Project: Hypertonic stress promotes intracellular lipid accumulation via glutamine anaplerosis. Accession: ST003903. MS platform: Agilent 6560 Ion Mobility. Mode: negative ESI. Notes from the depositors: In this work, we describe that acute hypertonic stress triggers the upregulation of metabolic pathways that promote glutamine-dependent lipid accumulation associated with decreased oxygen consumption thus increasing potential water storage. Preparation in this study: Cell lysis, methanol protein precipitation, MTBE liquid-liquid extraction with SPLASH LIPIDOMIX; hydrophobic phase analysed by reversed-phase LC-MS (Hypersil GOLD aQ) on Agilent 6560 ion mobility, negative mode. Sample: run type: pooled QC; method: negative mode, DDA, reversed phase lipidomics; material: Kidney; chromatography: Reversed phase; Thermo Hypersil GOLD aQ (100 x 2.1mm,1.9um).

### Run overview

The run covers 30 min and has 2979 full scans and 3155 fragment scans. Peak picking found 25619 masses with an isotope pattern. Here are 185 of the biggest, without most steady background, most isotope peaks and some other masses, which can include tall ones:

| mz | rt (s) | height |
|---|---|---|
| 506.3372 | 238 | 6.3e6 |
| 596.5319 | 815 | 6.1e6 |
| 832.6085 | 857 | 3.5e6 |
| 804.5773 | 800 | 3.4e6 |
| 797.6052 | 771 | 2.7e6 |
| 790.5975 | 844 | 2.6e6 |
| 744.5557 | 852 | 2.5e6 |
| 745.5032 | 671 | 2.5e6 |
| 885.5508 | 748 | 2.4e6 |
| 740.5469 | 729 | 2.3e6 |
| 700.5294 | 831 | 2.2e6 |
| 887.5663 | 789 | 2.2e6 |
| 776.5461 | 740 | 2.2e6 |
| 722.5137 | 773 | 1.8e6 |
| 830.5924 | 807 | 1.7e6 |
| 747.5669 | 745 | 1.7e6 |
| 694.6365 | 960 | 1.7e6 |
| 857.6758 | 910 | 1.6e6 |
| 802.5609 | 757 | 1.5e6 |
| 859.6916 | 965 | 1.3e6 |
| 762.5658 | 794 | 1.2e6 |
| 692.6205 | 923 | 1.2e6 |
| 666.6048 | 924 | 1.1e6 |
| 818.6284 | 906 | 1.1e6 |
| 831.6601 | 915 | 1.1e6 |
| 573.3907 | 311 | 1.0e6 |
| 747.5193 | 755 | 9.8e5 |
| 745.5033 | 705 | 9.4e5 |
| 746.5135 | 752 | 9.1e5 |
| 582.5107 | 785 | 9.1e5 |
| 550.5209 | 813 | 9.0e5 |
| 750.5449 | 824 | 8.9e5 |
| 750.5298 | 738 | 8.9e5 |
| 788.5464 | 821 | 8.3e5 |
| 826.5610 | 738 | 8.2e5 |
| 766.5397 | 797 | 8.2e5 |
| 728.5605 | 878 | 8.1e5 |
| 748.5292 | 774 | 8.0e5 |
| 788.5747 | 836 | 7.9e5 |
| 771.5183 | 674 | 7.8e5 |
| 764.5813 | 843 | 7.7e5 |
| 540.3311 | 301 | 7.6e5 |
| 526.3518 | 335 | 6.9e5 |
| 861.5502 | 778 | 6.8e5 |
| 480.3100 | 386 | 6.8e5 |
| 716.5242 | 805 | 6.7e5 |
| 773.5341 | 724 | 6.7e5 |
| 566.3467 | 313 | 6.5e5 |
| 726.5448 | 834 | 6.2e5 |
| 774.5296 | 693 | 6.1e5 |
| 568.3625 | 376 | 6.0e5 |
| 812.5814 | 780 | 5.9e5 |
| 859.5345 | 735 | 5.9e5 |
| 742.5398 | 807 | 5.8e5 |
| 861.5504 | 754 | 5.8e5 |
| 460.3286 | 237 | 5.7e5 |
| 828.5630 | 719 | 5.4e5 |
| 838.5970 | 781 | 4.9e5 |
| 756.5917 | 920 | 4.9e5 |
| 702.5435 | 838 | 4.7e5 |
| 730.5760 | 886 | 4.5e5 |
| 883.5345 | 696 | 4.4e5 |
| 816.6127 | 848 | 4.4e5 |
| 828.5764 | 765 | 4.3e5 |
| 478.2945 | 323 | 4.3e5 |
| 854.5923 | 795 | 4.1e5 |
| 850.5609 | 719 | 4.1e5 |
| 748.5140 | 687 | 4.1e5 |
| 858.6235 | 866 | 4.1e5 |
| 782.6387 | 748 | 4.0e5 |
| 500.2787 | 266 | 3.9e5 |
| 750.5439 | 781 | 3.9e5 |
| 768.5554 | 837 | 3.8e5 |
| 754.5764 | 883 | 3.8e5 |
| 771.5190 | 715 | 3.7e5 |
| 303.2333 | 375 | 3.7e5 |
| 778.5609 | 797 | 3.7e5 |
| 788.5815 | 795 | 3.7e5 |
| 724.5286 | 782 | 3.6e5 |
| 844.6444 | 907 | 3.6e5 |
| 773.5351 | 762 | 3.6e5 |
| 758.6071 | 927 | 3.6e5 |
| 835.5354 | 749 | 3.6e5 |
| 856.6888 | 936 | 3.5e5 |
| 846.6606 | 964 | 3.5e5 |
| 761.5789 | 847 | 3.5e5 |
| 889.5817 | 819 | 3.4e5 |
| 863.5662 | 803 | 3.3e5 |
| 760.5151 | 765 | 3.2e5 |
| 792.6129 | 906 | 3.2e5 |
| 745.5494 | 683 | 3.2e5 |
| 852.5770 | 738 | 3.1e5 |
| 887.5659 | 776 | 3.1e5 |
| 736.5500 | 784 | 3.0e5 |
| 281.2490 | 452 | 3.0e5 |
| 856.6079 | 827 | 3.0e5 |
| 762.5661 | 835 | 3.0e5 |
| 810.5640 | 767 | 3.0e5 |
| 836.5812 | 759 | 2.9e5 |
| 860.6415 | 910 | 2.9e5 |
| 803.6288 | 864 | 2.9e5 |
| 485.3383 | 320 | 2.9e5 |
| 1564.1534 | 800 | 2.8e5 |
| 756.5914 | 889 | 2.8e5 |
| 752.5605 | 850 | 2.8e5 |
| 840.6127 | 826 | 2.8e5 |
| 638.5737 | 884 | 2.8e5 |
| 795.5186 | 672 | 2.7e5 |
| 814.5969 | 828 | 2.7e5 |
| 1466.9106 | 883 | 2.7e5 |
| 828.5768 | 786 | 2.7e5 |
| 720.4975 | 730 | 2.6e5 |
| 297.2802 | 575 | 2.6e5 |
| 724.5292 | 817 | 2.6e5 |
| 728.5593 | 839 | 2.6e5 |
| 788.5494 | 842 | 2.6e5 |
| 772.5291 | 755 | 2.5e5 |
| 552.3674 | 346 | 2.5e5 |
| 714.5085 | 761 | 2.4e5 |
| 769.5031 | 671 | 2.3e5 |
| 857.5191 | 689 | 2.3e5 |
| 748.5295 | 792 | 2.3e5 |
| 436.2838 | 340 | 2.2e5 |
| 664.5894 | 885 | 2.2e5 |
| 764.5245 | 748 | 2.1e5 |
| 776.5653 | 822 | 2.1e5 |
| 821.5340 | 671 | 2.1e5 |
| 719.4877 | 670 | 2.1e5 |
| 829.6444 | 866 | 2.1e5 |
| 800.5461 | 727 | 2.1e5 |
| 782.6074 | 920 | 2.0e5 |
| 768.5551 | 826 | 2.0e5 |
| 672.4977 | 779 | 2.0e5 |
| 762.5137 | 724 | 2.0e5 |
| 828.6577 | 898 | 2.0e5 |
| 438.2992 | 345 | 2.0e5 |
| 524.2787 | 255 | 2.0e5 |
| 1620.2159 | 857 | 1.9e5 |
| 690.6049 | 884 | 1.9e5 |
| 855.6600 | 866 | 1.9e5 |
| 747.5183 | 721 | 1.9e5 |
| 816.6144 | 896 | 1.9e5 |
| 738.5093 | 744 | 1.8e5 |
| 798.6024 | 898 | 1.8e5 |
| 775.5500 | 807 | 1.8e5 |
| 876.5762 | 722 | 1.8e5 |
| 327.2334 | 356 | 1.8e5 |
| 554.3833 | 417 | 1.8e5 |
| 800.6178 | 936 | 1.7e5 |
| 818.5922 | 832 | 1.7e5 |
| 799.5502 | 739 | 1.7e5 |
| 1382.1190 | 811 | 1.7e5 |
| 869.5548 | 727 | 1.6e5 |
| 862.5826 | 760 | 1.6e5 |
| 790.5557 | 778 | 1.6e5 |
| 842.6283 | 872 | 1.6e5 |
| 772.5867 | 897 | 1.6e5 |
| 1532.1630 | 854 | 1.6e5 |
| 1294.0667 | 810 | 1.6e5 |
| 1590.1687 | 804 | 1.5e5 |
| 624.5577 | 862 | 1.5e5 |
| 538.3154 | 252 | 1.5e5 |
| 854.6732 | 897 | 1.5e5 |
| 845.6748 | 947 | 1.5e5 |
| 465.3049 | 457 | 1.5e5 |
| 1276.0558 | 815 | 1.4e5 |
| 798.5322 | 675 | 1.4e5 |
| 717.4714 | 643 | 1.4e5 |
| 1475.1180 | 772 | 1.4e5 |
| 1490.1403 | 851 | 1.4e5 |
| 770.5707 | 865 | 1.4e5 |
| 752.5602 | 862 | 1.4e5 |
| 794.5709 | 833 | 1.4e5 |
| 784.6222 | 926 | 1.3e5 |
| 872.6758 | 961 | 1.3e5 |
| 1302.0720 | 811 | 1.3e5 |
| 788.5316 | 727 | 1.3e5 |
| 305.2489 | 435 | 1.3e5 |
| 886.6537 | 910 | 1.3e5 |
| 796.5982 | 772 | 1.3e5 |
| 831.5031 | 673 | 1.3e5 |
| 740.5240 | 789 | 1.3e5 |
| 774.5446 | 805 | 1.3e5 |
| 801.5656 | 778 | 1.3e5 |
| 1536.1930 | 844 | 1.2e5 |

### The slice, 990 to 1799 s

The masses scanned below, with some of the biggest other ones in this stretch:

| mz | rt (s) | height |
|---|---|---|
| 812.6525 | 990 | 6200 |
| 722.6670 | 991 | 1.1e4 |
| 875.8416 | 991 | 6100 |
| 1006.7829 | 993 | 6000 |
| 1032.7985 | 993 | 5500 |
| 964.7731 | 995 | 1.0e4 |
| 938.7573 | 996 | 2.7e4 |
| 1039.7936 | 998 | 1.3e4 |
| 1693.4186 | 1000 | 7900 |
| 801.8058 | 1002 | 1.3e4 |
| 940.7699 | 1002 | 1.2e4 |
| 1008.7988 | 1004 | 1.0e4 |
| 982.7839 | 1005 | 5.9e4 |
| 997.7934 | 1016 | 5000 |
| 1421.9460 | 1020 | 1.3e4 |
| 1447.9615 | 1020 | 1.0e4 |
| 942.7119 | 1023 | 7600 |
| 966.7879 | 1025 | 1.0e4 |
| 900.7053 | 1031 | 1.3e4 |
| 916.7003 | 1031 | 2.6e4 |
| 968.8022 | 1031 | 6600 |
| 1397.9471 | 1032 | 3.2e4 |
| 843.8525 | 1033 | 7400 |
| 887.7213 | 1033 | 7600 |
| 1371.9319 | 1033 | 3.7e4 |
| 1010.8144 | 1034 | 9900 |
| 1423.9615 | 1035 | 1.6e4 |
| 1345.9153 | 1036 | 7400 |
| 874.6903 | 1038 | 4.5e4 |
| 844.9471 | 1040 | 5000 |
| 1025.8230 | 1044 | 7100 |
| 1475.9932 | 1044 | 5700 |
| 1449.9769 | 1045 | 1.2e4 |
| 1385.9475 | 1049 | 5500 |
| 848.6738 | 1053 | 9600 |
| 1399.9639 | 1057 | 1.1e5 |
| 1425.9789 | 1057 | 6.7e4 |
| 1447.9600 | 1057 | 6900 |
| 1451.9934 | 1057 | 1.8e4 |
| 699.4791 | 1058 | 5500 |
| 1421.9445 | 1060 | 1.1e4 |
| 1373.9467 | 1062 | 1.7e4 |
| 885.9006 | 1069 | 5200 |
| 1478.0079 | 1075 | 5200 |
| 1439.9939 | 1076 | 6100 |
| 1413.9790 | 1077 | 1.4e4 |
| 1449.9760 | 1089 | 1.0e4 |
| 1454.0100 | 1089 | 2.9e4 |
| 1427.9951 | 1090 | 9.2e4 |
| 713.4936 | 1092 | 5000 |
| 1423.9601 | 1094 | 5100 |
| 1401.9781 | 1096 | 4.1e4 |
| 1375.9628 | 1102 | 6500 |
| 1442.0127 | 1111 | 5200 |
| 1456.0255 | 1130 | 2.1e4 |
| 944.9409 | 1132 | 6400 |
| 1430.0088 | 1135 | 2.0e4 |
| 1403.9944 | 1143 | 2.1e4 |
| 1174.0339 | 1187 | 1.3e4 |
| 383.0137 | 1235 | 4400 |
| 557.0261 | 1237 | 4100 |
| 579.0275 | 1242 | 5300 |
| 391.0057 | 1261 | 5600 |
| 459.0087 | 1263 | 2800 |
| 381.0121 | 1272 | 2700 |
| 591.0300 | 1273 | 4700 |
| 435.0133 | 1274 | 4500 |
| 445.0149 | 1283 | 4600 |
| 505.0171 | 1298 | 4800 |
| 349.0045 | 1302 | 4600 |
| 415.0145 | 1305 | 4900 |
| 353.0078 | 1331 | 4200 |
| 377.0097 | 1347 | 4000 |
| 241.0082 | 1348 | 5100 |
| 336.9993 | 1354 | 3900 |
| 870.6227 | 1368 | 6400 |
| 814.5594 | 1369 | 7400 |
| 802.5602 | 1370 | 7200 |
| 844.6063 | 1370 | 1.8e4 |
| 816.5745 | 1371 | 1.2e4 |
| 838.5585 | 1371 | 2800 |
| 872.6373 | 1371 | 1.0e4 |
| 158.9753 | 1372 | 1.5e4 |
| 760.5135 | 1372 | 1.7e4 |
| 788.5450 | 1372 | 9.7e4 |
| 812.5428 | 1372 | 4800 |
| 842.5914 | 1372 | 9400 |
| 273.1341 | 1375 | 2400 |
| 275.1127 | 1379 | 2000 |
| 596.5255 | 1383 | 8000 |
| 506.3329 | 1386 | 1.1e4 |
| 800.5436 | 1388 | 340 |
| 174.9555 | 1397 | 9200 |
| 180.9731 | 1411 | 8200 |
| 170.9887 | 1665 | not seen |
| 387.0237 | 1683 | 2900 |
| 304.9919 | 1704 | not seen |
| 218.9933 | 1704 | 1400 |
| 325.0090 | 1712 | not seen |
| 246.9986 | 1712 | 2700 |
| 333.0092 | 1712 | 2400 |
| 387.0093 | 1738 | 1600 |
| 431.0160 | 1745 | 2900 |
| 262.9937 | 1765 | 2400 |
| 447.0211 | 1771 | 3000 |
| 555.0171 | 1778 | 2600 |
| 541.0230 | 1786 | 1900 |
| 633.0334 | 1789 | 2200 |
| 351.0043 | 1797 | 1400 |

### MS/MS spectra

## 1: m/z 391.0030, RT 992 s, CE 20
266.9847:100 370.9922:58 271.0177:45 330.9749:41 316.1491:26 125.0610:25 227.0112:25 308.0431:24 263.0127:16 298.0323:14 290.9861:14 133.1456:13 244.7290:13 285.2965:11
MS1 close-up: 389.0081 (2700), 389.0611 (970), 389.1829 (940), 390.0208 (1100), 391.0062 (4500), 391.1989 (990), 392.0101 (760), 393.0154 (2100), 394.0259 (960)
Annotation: Formula: undetermined. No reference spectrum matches.

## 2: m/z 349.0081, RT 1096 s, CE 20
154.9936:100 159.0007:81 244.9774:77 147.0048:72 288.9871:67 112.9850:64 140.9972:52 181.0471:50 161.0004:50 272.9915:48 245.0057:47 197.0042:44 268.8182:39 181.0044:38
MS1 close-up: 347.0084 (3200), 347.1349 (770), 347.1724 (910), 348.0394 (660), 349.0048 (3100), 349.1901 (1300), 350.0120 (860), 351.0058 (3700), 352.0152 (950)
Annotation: Neutral losses: C2H4O2 to 288.9871. Formula: undetermined. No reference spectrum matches.

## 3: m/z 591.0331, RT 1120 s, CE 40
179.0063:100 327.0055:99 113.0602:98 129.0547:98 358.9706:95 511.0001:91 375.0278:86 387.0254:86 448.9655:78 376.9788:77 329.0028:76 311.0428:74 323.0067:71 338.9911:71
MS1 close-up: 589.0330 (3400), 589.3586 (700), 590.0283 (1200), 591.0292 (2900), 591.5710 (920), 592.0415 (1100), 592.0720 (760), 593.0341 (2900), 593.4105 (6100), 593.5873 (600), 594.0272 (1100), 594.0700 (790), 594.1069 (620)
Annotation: Formula: undetermined. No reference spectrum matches. The spectrum may be mixed.

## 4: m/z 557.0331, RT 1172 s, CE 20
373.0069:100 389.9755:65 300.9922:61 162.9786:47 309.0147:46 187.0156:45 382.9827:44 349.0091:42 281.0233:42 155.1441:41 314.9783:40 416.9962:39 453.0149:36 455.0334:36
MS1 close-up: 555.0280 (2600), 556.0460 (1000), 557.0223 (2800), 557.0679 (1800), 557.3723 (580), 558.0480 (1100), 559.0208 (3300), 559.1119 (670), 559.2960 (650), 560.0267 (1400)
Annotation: Candidate ion formulas, none certain: C15H19N4O15P2- 0.09. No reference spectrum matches.

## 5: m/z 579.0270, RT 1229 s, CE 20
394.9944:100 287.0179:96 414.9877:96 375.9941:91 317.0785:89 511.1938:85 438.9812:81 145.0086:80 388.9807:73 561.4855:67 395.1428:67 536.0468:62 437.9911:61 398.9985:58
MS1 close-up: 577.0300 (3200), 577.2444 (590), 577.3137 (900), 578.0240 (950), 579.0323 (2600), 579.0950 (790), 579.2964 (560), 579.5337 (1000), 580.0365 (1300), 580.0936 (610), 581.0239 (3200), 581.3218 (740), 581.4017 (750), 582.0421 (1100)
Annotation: Tentative composition C15H21N2O18P2-. The spectrum may be mixed.
Fragment ions: m/z 317.0785 C13H18O7P-; m/z 388.9807 C13H11O10P2-; m/z 398.9985 C10H13N2O11P2-; m/z 438.9812 C13H13O13P2-

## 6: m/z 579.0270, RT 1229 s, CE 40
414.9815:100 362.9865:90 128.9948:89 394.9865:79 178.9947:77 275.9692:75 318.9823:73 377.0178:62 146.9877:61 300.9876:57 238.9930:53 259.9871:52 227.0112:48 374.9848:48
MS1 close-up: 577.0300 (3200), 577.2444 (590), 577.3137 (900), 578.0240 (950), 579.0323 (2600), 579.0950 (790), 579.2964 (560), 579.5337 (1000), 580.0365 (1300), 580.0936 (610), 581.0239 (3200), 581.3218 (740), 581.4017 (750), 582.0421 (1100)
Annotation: Tentative composition C15H21N2O18P2-. The spectrum may be mixed.
Fragment ions: m/z 128.9948 CH6O5P-; m/z 178.9947 C3H3N2O7-; m/z 227.0112 C9H8O5P-; m/z 259.9871 C8H8NO5P2-; m/z 377.0178 C13H15O9P2-

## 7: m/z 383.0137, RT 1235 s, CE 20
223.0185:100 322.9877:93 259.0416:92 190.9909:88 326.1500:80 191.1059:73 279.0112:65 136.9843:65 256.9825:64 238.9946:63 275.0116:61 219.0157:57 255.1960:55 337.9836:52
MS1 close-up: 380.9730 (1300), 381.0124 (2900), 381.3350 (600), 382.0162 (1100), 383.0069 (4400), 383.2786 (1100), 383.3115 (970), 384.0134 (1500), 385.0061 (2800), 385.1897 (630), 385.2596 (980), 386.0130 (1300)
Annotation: Formula: undetermined. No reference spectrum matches.

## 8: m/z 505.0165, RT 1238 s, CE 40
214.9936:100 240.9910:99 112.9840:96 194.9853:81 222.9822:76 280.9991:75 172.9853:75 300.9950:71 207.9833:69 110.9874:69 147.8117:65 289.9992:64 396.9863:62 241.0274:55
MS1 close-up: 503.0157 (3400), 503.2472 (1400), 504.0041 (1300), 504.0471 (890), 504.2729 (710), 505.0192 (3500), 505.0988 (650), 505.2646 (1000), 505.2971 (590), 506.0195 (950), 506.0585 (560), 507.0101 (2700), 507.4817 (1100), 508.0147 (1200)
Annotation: Formula: undetermined. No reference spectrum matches.

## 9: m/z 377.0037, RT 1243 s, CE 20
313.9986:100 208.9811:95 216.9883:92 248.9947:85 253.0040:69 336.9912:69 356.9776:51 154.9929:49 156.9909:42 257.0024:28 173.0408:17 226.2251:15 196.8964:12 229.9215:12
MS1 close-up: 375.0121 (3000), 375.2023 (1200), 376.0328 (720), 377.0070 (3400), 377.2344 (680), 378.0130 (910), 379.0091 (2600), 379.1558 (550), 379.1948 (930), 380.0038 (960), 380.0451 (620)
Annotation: Candidate ion formulas, none certain: C15H9ClF3O6- 0.13. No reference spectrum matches.

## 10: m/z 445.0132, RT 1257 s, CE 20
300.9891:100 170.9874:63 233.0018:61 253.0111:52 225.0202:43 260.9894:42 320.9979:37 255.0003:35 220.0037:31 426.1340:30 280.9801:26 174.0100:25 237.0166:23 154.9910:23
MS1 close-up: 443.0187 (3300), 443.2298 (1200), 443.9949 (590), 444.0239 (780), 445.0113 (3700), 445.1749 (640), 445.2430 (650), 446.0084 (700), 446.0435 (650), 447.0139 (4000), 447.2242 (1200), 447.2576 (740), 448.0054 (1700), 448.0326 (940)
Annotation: Tentative composition C19H13ClF3O5S-.
Fragment ions: m/z 170.9874 C4H8ClO3S-; m/z 320.9979 C15H10ClO4S-

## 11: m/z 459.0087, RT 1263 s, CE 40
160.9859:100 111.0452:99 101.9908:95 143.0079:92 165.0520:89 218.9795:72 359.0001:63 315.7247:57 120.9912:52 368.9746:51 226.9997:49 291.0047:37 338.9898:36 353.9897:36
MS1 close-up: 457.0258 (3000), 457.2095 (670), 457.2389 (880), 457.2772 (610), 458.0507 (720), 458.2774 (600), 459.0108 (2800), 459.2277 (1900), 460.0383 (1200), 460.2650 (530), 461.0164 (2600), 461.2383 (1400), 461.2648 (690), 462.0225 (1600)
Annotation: Formula: undetermined. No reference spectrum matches. The spectrum may be mixed.

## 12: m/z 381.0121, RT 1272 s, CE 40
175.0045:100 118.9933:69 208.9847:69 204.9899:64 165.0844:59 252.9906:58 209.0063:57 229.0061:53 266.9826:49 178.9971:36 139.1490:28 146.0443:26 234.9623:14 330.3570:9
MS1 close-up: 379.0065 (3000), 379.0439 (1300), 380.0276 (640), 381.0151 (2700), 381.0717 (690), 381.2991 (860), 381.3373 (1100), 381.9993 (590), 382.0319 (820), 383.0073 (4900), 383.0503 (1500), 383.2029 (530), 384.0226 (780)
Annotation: Formula: undetermined. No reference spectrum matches. The spectrum may be mixed.

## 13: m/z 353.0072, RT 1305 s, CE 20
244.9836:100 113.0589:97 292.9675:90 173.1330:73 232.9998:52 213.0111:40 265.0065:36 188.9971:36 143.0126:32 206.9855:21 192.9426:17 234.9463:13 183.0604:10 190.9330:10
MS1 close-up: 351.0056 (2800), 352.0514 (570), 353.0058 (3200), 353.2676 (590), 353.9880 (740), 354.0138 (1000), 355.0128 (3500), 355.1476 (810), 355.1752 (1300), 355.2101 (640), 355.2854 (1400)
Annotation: Tentative composition C15H10ClO8-.

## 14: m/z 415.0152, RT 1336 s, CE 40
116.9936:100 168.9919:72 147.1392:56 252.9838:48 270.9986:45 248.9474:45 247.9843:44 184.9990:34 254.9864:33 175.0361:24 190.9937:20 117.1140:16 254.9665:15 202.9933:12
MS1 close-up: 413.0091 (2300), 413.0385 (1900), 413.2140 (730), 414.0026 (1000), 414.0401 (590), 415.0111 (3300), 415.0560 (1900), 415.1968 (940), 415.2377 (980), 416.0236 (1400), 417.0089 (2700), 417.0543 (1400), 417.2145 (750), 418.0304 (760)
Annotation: Formula: undetermined. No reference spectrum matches. The spectrum may be mixed.

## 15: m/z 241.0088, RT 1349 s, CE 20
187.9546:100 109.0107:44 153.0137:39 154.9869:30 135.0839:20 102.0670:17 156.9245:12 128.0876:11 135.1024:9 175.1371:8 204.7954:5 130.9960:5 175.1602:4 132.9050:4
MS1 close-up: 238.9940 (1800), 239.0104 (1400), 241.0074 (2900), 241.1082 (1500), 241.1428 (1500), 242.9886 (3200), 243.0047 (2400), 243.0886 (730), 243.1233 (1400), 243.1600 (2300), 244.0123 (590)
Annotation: Formula: undetermined. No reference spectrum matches. The spectrum may be mixed.

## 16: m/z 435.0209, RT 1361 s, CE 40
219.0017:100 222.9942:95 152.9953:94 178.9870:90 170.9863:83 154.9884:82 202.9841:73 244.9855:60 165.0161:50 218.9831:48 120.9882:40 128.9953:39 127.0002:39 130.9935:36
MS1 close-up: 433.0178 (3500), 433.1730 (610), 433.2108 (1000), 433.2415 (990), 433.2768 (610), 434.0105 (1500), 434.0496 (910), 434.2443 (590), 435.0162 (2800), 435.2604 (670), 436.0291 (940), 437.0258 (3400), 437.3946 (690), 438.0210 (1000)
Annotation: Candidate ion formulas, none certain: C14H16ClN4O6S2- 0.11. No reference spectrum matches.

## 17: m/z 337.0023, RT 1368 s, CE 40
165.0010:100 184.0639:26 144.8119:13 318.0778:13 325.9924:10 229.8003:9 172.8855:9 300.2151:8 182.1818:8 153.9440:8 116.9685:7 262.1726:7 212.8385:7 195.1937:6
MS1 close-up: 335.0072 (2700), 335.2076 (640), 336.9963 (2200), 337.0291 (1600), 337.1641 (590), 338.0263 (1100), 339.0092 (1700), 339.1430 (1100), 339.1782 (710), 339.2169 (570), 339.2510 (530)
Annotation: Tentative composition C14H9O8S-.
Fragment ions: m/z 165.0010 C8H5O2S-

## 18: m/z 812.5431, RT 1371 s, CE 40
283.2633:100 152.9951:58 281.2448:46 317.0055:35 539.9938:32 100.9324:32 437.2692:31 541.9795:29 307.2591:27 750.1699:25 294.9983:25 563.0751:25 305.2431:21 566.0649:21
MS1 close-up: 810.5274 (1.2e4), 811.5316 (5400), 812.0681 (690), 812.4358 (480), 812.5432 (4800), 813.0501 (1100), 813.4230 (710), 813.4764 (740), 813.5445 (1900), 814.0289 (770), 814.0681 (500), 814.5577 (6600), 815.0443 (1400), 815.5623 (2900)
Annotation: Tentatively the lipid PE 38:4 (C43H78NO8P, [M+HCOO]-).

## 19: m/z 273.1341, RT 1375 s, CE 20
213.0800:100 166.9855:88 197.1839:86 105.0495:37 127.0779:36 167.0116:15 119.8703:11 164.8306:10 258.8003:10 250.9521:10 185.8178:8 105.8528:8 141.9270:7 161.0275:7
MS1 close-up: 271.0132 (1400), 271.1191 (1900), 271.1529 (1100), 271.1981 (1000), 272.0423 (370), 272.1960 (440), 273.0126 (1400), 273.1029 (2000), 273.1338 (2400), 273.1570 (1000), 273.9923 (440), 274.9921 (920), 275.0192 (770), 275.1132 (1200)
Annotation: Tentative composition C13H21O6-. Much of the strong signal is not assigned to this ion. The spectrum may be mixed.

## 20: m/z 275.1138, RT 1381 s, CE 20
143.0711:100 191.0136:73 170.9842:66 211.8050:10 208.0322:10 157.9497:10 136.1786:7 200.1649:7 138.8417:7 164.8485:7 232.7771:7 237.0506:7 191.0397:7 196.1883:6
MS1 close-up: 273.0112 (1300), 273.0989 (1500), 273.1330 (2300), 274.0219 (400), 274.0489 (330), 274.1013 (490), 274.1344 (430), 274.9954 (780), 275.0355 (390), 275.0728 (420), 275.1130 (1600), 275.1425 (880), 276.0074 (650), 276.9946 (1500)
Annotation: Tentative composition C12H19O7-. Much of the strong signal is not assigned to this ion. The spectrum may be mixed.

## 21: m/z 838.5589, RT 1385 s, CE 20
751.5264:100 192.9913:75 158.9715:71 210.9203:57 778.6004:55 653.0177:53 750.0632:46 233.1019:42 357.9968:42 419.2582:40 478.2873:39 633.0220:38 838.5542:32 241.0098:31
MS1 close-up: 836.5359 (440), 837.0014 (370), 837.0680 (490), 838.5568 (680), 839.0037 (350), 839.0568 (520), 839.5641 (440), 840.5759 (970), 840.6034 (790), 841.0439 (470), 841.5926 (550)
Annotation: Tentative composition C44H82NNaO10P-. Another ion of the same compound would help confirm this. The spectrum may be mixed.

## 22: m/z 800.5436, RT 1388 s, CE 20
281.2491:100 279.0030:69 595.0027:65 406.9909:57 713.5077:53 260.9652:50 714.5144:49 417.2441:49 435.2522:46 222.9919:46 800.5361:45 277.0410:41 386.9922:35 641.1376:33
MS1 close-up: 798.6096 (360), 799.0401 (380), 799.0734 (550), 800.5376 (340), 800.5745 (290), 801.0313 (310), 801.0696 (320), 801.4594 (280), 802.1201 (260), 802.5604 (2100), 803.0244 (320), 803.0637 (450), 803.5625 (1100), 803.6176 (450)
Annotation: Tentative composition C43H79NO10P-. The spectrum may be mixed.

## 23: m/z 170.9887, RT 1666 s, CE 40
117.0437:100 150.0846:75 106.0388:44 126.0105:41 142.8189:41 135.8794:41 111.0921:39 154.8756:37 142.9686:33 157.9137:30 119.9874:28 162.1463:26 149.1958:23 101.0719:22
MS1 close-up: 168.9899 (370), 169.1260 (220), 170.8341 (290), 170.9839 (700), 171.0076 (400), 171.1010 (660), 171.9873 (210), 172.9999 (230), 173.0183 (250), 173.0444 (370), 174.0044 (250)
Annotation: Formula: undetermined. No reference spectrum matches.

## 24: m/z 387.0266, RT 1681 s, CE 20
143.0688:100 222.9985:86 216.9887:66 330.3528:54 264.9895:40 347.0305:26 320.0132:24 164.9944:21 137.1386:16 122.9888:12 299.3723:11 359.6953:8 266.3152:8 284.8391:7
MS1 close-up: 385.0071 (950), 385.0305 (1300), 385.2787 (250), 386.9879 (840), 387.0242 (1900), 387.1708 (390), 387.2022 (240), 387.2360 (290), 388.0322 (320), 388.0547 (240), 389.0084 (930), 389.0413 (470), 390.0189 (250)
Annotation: Candidate ion formulas, none certain: C15H10F3N2O5S- 0.32. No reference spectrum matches.

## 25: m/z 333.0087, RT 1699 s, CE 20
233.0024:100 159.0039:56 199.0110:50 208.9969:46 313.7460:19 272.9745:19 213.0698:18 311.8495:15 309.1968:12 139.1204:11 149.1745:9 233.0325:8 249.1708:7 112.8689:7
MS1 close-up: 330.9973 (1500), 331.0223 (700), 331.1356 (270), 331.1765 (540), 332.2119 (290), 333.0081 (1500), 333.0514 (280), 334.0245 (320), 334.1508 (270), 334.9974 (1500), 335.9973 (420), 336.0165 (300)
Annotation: Candidate ion formulas, none certain: C12H8ClF2N2O5- 0.11. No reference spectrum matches.

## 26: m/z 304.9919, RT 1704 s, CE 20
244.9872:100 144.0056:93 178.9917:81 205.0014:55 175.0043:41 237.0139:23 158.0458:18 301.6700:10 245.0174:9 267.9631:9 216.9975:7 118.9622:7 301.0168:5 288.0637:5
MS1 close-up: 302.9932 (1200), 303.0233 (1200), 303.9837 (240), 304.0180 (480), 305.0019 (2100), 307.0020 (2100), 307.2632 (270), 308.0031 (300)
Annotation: Candidate ion formulas, none certain: C9H9N2O6S2- 0.13. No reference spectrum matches.

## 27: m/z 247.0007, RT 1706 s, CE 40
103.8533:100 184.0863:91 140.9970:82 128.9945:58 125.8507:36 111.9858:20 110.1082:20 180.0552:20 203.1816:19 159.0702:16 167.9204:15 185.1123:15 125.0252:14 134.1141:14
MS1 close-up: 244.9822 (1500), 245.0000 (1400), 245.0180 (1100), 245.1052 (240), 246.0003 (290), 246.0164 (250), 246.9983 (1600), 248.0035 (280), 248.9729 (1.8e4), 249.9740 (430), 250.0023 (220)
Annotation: Formula: undetermined. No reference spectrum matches.

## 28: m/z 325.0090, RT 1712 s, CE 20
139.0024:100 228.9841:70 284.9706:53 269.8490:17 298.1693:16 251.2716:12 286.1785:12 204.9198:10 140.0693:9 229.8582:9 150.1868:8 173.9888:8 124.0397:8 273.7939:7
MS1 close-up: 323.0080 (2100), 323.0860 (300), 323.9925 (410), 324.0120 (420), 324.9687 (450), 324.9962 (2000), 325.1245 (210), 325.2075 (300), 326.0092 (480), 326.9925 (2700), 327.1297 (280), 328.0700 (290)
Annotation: Tentative composition C10H14ClN2O4S2-.
Fragment ions: m/z 124.0397 C6H6NO2-; m/z 228.9841 C8H6ClN2O2S-

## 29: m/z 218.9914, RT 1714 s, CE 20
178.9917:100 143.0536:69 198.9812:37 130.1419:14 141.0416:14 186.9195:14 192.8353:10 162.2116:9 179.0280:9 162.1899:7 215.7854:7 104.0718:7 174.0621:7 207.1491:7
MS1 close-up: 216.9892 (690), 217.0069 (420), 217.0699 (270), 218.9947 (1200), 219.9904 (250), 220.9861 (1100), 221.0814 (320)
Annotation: Formula: undetermined. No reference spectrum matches.

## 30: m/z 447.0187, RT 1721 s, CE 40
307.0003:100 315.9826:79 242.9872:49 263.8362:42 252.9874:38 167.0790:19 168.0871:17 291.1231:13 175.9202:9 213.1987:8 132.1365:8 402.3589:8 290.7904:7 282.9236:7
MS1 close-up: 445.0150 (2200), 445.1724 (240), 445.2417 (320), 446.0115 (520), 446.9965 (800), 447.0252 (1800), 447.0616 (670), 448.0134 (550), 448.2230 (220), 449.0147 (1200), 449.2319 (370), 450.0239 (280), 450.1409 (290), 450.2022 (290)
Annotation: Candidate ion formulas, none certain: C17H17Cl2N2O6S- 0.34. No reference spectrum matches.

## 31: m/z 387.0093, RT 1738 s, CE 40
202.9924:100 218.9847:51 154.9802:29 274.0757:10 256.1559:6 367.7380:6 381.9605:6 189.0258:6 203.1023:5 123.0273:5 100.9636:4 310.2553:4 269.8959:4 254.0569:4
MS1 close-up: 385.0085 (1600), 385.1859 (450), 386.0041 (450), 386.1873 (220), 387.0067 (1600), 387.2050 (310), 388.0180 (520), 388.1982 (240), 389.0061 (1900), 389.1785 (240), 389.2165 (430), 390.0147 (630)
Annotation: Candidate ion formulas, none certain: C14H13Cl2N4O3S- 0.18. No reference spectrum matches.

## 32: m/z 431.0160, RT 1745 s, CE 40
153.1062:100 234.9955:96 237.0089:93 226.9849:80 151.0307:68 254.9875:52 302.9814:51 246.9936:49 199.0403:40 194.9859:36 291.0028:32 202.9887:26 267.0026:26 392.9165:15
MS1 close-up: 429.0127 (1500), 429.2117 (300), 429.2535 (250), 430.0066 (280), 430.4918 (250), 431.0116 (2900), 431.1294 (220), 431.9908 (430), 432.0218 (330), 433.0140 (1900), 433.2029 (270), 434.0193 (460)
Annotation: Formula: undetermined. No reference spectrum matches.

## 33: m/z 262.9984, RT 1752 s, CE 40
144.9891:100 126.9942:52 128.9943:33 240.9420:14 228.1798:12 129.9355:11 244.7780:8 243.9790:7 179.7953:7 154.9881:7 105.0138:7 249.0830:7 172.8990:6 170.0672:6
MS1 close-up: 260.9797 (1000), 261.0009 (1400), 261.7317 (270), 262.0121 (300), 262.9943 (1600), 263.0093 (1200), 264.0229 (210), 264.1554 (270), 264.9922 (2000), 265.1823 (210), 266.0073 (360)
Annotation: Candidate ion formulas, none certain: C7H7N2O7S- 0.40. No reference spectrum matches.

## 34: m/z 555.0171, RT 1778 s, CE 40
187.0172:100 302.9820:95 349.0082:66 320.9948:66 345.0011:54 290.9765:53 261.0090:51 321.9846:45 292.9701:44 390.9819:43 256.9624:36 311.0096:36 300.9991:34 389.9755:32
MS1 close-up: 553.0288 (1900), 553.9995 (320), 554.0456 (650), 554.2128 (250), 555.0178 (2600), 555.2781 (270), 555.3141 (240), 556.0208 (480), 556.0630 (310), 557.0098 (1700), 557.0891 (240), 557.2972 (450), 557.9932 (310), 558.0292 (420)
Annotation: Candidate ion formulas, none certain: C15H17N4O15P2- 0.52. If C15H17N4O15P2-: peaks explained: 321.9846 C4H10N3O10P2-, 302.9820 C10H9O7P2-. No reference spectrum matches.

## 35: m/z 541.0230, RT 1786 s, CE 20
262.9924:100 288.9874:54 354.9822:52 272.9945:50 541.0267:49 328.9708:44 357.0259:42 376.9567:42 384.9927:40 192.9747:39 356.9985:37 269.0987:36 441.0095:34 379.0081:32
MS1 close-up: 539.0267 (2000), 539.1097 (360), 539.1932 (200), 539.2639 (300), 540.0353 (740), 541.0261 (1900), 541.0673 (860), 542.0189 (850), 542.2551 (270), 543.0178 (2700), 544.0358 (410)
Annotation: Candidate ion formulas, none certain: C20H17N2O12S2- 0.17. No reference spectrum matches.

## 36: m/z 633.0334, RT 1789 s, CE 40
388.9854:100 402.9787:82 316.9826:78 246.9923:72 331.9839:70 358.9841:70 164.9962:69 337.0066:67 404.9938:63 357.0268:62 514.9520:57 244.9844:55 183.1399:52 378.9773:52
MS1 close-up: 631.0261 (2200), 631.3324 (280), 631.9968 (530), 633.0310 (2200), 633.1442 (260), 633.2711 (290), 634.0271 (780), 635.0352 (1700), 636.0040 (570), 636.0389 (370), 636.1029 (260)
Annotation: Candidate ion formulas, none certain: C13H23N4O21P2- 0.11. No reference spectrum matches.

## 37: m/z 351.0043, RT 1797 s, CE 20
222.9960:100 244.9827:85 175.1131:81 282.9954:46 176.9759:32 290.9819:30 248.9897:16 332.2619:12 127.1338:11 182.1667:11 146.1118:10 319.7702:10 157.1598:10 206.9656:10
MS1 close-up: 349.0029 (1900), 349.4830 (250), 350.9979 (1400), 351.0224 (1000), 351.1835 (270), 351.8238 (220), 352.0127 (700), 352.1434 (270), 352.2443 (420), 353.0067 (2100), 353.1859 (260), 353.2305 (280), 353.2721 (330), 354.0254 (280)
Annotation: Neutral losses: C2H4O2 to 290.9819. Formula: undetermined. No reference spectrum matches.

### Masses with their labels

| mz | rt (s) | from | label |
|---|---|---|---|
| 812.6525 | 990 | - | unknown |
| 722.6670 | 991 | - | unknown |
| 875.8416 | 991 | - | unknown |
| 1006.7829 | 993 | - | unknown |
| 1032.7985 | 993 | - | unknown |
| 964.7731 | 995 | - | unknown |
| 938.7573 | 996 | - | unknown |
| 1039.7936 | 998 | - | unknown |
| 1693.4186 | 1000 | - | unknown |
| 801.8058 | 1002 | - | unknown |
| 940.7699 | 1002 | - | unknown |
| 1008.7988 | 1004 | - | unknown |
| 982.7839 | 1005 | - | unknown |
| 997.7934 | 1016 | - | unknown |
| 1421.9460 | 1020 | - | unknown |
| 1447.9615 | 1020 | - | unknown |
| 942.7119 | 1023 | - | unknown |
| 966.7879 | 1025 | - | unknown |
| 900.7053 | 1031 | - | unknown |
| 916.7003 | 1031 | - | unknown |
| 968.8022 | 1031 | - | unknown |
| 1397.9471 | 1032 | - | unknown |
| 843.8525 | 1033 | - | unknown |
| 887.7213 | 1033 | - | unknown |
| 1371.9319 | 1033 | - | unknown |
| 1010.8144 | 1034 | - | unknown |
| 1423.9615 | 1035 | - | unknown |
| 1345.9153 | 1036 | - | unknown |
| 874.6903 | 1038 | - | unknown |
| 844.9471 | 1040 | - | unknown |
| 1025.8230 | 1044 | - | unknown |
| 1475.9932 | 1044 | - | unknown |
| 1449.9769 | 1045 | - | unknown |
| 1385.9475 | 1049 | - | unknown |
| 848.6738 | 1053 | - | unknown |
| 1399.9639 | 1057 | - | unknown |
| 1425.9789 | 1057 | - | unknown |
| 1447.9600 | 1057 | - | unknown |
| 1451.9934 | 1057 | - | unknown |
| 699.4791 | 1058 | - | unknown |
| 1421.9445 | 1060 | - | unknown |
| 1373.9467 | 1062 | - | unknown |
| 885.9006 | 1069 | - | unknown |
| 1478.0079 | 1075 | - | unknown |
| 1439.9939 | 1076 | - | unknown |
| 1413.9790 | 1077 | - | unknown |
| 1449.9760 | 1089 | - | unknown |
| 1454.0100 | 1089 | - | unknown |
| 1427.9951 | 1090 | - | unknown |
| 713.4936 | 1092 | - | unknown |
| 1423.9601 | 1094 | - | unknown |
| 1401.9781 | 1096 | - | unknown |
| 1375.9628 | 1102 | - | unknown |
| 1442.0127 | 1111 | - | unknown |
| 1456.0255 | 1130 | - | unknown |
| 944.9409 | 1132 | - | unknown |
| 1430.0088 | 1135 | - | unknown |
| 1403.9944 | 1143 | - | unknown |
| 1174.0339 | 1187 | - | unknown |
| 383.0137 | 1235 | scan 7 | unknown |
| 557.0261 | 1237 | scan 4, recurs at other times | unknown (perhaps background, or a peak's tail) |
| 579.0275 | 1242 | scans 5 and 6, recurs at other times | tentatively C15H21N2O18P2- (the spectrum may be mixed) (perhaps background, or a peak's tail) |
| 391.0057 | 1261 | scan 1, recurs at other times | unknown (perhaps background, or a peak's tail) |
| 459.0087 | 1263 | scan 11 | unknown |
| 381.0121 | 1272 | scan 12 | unknown |
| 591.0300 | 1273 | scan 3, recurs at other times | unknown (perhaps background, or a peak's tail) |
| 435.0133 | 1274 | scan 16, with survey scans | probably an isotope peak of 433.0129 |
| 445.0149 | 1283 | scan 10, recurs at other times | tentatively C19H13ClF3O5S- (perhaps background, or a peak's tail) |
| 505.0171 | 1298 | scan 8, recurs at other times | unknown (perhaps background, or a peak's tail) |
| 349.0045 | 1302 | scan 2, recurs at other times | unknown (perhaps background, or a peak's tail) |
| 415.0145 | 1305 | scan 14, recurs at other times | unknown (perhaps background, or a peak's tail) |
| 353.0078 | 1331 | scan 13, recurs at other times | tentatively C15H10ClO8- (perhaps background, or a peak's tail) |
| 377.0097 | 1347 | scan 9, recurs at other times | unknown (perhaps background, or a peak's tail) |
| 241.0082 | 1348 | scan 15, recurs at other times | unknown (perhaps background, or a peak's tail) |
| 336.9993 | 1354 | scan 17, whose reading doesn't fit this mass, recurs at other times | unknown (perhaps background, or a peak's tail) |
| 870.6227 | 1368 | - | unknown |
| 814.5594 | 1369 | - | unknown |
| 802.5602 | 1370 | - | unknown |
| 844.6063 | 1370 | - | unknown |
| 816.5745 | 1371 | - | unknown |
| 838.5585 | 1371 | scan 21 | tentatively C44H82NNaO10P- (the spectrum may be mixed) |
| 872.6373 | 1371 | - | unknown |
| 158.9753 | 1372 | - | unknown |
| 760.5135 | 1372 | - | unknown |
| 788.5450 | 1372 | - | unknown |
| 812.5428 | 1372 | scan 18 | tentatively PE 38:4, C43H78NO8P [M+HCOO]- |
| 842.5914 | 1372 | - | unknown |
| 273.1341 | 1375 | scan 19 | tentatively C13H21O6- (the spectrum may be mixed) |
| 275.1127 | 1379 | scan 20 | tentatively C12H19O7- (the spectrum may be mixed) |
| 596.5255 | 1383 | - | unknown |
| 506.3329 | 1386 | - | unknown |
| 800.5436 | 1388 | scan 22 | tentatively C43H79NO10P- (the spectrum may be mixed) |
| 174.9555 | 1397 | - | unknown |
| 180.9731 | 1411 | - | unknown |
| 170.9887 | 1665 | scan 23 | unknown |
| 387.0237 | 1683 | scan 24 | unknown |
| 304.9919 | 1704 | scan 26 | unknown |
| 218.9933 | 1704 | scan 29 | unknown |
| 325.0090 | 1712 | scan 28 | tentatively C10H14ClN2O4S2- (not in the survey scan, so doubtful) |
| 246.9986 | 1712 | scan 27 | unknown |
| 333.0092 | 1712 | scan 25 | unknown |
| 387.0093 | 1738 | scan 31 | unknown |
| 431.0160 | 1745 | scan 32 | unknown |
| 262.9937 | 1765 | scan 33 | unknown |
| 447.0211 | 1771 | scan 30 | unknown |
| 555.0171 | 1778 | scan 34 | unknown |
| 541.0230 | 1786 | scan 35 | unknown |
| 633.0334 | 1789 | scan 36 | unknown |
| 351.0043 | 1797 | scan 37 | unknown |